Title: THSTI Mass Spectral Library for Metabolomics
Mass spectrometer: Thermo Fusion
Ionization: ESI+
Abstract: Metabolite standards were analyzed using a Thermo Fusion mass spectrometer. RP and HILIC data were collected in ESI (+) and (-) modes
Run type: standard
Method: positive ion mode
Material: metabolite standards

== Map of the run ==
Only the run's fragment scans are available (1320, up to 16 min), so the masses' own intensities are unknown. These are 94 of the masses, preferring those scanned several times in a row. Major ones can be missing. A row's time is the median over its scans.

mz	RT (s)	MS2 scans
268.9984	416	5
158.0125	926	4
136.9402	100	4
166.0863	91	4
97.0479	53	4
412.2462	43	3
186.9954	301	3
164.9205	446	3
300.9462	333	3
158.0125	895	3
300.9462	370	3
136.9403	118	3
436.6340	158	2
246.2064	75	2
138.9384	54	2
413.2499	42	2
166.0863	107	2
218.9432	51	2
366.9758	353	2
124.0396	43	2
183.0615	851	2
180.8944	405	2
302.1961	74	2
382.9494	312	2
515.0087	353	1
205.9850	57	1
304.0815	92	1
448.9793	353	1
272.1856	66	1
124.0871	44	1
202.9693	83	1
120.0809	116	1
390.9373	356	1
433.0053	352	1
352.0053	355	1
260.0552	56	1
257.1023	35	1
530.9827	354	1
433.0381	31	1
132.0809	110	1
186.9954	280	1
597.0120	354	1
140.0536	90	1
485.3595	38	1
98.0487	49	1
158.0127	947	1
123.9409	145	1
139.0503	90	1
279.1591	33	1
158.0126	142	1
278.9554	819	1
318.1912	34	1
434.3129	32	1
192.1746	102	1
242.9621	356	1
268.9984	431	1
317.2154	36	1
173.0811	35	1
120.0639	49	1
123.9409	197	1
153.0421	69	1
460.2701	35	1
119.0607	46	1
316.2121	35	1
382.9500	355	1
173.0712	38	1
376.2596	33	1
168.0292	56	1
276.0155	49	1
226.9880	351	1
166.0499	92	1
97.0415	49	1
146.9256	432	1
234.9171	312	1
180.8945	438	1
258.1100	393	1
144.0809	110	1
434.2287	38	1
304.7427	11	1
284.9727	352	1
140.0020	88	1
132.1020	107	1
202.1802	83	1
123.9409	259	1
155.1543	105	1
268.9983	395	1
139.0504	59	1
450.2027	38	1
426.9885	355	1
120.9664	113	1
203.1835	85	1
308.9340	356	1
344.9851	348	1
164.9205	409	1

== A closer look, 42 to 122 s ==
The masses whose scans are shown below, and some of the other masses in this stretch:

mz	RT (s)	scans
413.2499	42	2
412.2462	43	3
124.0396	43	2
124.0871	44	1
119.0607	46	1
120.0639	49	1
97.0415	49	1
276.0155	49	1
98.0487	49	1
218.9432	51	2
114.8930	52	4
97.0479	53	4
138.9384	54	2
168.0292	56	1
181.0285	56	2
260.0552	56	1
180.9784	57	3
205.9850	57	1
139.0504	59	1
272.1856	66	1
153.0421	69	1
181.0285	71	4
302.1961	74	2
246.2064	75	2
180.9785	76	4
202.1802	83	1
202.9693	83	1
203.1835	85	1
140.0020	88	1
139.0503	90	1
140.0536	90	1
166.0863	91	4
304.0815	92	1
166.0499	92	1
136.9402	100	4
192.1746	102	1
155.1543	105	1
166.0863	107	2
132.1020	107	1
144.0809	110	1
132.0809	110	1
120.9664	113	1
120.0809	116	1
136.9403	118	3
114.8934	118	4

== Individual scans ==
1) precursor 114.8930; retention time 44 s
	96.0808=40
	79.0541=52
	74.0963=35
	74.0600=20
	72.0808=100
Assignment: No annotation.

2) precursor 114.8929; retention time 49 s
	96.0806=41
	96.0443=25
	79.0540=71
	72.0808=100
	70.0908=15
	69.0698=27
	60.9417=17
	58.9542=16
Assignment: No annotation.

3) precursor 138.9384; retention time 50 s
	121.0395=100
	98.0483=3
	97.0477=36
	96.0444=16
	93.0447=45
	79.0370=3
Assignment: No annotation.

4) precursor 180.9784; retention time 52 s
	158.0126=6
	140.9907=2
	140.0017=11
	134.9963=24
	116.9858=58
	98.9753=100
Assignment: Reads as inorganic or metal-containing ion. Confidence 0.80.

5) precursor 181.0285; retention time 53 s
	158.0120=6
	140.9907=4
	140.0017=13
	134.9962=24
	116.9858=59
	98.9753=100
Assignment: Likely calcium adduct ion: CaC6H9N2O2+. Confidence 0.89.

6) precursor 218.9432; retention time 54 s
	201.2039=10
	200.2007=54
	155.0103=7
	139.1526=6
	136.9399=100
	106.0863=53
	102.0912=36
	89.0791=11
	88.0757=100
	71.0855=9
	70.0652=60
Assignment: No confident match or formula.

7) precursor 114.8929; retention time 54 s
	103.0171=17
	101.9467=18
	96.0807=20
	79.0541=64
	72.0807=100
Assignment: Unknown.

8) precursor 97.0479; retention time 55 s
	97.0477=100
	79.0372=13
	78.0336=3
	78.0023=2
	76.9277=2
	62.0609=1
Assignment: Losses from the precursor: H2O to 79.0372.

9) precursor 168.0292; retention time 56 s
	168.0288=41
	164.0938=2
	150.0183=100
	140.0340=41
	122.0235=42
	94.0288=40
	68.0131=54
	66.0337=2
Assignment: C7H6NO4+; most likely C7H5NO4 as [M+H]+. No structure assigned. Confidence 0.93.
Chance of each structure for C7H5NO4 [M+H]+: 19% N=C1C(=O)C=CC(O)=C1C(=O)O (in silico) | 4% 6-amino-3,4-dioxocyclohexa-1,5-diene-1-carboxylic acid, NC1=CC(=O)C(=O)C=C1C(=O)O | 77% none of these

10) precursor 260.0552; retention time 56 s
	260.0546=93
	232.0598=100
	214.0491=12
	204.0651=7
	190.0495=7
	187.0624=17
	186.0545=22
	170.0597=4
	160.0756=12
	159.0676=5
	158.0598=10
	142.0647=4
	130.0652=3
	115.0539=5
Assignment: C13H10NO5+; most likely C13H9NO5 as [M+H]+. No structure assigned. Confidence 0.72.
Chance of each structure: 8% O=c1c2c([nH]c3c(O)c(O)ccc13)C1OC1C=C2O as [M+H]+ | 5% 2,3,8,9-tetrahydroxy-5H-phenanthridin-6-one, O=c1[nH]c2cc(O)c(O)cc2c2cc(O)c(O)cc12 as [M+H]+ | 5% N-phthaloyl-glutamic acid, O=C(O)CCC(C(=O)O)N1C(=O)c2ccccc2C1=O as [M+H-H2O]+ | 82% none of these

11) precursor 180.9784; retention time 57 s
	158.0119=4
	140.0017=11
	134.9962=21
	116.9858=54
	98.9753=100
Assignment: Reads as inorganic or metal-containing ion. Confidence 0.80.

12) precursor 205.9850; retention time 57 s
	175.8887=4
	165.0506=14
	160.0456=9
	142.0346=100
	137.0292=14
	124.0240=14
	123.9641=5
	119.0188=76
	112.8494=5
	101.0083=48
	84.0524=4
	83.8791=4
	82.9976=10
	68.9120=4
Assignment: Elutes with scan 9, and together they fit one molecule, C7H5NO4, as [M+H]+ there and [M+K]+ here. That would make the ion C7H5KNO4+.

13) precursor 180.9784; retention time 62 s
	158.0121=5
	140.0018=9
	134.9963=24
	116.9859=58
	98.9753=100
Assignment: Reads as inorganic or metal-containing ion. Confidence 0.80.

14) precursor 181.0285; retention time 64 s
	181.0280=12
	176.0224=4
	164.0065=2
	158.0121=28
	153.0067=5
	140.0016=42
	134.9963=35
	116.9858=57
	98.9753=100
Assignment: Likely calcium adduct ion: CaC6H9N2O2+. Confidence 0.89.

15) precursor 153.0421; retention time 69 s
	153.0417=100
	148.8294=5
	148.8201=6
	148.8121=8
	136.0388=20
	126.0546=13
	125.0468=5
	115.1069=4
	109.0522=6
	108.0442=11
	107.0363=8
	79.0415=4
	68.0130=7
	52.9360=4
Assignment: Losses from the precursor: CO to 125.0468, CO2 to 109.0522, CH2O2 to 107.0363, C2H2O3 to 79.0415. Low-mass fragments fit 136.0388 C7H6NO2+, 108.0442 C6H6NO+, 68.0130 C3H2NO+.

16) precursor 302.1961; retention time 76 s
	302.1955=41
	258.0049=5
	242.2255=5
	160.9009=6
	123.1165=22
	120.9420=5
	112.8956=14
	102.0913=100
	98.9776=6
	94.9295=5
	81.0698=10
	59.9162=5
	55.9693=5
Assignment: Tentative composition C15H28NO5+. A better scan would help confirm this. Confidence 0.83.
Chance of each structure for C15H27NO5 [M+H]+: 13% CC1(C)CC(OC(=O)CCC(=O)O)CC(C)(C)N1CCO | 5% CCON1C(C)(C)CC(OC(=O)CCC(=O)O)CC1(C)C | 82% none of these

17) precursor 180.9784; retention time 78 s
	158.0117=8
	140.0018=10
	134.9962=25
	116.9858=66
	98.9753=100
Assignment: Reads as inorganic or metal-containing ion. Confidence 0.80.

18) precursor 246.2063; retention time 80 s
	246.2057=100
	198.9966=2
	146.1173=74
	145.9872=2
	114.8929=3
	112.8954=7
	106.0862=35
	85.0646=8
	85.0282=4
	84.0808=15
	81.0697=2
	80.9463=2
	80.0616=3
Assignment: C13H28NO3+; most likely C13H27NO3 as [M+H]+. No structure assigned. Confidence 0.98.
Chance of each structure for C13H27NO3 [M+H]+: 17% CC1(C)CC(O)CC(C)(C)N1CCOCCO (in silico) | 9% CC(C)(O)CON1C(C)(C)CC(O)CC1(C)C | 74% none of these

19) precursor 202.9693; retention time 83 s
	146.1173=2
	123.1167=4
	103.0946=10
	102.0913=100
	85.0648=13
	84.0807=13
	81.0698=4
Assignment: Not annotated.

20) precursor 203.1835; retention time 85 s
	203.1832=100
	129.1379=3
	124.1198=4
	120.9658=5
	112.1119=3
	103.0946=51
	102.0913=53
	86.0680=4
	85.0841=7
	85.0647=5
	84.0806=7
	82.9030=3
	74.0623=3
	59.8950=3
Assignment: Likely 4-Hydroxy-1-(2-hydroxyethyl)-2,2,6,6-tetramethylpiperidine, CC1(C)CC(O)CC(C)(C)N1CCO (C11H23NO2, [M+H]+). Confidence 0.73. Class: Piperidines. What was isolated is the M+1 isotope of that ion.

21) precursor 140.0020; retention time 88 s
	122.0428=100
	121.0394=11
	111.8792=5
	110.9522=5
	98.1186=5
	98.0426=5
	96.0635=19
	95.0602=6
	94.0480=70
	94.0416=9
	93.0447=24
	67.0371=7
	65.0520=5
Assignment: Unknown.

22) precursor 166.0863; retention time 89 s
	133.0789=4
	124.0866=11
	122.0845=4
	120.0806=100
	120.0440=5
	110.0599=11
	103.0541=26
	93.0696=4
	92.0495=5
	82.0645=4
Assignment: Losses from the precursor: CH2O2 to 120.0806. [M+H]+ of C9H11NO2; best candidate, uncertain: Phenylalanine, NC(Cc1ccccc1)C(=O)O. Confidence 0.55. Class: Carboxylic acids and derivatives.
Chance of each structure for C9H11NO2 [M+H]+: 55% Phenylalanine, NC(Cc1ccccc1)C(=O)O | 45% none of these

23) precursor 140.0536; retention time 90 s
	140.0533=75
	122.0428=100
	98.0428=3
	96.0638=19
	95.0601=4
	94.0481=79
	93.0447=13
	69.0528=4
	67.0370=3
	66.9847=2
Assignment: Losses from the precursor: H2O to 122.0428, CO2 to 96.0638, CH2O2 to 94.0481. Ion formula C6H7N2O2+; adduct and structure open. What was isolated is the M+1 isotope of that ion.

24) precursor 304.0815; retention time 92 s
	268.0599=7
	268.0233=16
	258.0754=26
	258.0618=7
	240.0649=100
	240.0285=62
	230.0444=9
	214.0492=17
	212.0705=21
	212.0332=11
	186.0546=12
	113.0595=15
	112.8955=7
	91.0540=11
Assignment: C15H14NO6+; most likely C15H13NO6 as [M+H]+. No structure assigned. Confidence 0.71.

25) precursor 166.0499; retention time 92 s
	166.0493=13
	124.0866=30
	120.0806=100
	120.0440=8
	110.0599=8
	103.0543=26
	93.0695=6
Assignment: Ion formula C8H8NO3+; adduct and structure open. Much of the strong signal is not assigned to this ion.

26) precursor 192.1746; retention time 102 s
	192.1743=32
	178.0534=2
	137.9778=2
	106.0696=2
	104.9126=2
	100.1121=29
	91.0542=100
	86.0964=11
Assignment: Likely Benzyl-triethylammonium, CC[N+](CC)(CC)Cc1ccccc1 (C13H22N, [M]+). Confidence 0.74. Class: Benzene and substituted derivatives.
Chance of each structure for C13H22N [M]+: 74% Benzyl-triethylammonium, CC[N+](CC)(CC)Cc1ccccc1 | 26% none of these

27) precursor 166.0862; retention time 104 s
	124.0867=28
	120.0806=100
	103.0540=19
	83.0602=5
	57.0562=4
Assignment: C9H12NO2+; most likely C9H11NO2 as [M+H]+. No structure assigned. Confidence 0.94.
Chance of each structure for C9H11NO2 [M+H]+: 30% Phenylalanine, NC(Cc1ccccc1)C(=O)O | 5% Atrolactamide, CC(O)(C(N)=O)c1ccccc1 | 65% none of these

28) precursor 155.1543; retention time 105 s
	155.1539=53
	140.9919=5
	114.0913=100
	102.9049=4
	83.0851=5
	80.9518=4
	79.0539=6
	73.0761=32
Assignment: Ion formula C9H19N2+; adduct and structure open. A better scan would help confirm this. Much of the strong signal is not assigned to this ion.

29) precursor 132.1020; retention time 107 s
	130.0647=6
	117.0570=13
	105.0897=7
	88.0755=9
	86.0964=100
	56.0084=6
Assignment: C6H14NO2+; most likely C6H13NO2 as [M+H]+. No structure assigned. Confidence 0.99. Class: Carboxylic acids and derivatives.
Chance of each structure for C6H13NO2 [M+H]+: 23% Isoleucine, CCC(C)C(N)C(=O)O | 6% Leucine, CC(C)CC(N)C(=O)O | 71% none of these

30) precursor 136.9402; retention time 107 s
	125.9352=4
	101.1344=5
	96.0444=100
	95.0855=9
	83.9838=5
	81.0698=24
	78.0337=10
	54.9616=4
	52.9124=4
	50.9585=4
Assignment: Unknown.

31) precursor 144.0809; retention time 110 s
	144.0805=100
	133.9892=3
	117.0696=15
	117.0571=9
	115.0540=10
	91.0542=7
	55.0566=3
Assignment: Ion formula C10H10N+; adduct and structure open. Confidence 1.00.

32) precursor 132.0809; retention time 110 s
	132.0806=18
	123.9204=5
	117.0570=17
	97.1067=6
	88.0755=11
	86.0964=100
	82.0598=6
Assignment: Tentative composition C9H10N+. Much of the strong signal is not assigned to this ion.

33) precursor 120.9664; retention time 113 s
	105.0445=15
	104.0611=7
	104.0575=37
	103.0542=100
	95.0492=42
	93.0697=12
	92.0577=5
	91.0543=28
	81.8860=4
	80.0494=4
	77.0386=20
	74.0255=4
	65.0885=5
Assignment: No confident match or formula.

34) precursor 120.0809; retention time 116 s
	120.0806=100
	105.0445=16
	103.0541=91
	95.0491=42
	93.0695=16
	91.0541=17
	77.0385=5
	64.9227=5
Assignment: Ion formula C8H10N+; adduct and structure open. Confidence 1.00.

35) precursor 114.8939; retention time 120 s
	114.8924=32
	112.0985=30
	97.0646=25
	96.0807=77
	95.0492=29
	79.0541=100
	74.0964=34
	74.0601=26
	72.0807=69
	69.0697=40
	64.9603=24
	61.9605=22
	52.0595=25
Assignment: Unassigned.

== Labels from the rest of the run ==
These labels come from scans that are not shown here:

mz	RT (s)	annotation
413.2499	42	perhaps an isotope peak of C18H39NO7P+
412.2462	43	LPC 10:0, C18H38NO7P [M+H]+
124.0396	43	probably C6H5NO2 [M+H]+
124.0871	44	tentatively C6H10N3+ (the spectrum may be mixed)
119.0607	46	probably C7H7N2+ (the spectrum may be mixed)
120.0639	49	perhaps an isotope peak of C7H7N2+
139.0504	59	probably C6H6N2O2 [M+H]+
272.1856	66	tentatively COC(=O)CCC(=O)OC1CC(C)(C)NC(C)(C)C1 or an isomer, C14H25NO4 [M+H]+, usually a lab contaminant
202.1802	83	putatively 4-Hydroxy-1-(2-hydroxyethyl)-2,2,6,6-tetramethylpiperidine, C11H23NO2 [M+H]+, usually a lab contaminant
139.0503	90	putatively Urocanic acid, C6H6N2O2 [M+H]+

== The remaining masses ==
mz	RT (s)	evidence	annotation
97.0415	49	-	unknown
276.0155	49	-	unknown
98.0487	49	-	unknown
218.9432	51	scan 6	unknown
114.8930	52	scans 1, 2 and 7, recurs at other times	unknown (perhaps background, or a peak's tail)
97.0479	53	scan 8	unknown
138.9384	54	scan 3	unknown
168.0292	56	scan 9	probably C7H5NO4 [M+H]+
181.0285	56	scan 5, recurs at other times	probably a calcium adduct ion (perhaps background, or a peak's tail)
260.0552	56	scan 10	probably C13H9NO5 [M+H]+
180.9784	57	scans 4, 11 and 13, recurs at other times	probably an inorganic or metal-containing ion (perhaps background, or a peak's tail)
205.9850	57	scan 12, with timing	probably [M+K]+ of the molecule that gives 168.0292 (C7H5NO4)
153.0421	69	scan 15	unknown
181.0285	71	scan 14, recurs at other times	probably a calcium adduct ion (perhaps background, or a peak's tail)
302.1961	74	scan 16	tentatively C15H28NO5+
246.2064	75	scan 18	probably C13H27NO3 [M+H]+
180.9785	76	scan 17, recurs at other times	probably an inorganic or metal-containing ion (perhaps background, or a peak's tail)
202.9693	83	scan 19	unknown
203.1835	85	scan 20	perhaps an isotope peak of C11H24NO2+
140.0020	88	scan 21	unknown
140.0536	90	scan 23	perhaps an isotope peak of C6H7N2O2+
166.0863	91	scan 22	tentatively Phenylalanine, C9H11NO2 [M+H]+
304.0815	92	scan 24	probably C15H13NO6 [M+H]+
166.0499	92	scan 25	probably C8H8NO3+ (the spectrum may be mixed)
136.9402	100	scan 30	unknown
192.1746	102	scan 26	likely Benzyl-triethylammonium, C13H22N [M]+, usually a lab contaminant
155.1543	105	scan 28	probably C9H19N2+ (the spectrum may be mixed)
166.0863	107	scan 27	probably C9H11NO2 [M+H]+
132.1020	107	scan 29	probably C6H13NO2 [M+H]+
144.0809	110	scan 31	C10H10N+
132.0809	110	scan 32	tentatively C9H10N+ (the spectrum may be mixed)
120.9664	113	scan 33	unknown
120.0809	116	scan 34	C8H10N+
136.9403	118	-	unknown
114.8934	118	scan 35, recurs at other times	unknown (perhaps background, or a peak's tail)

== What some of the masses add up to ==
- At 56 s, 2 masses probably come from one molecule, C7H5NO4: 168.0292 [M+H]+ and 205.9850 [M+K]+.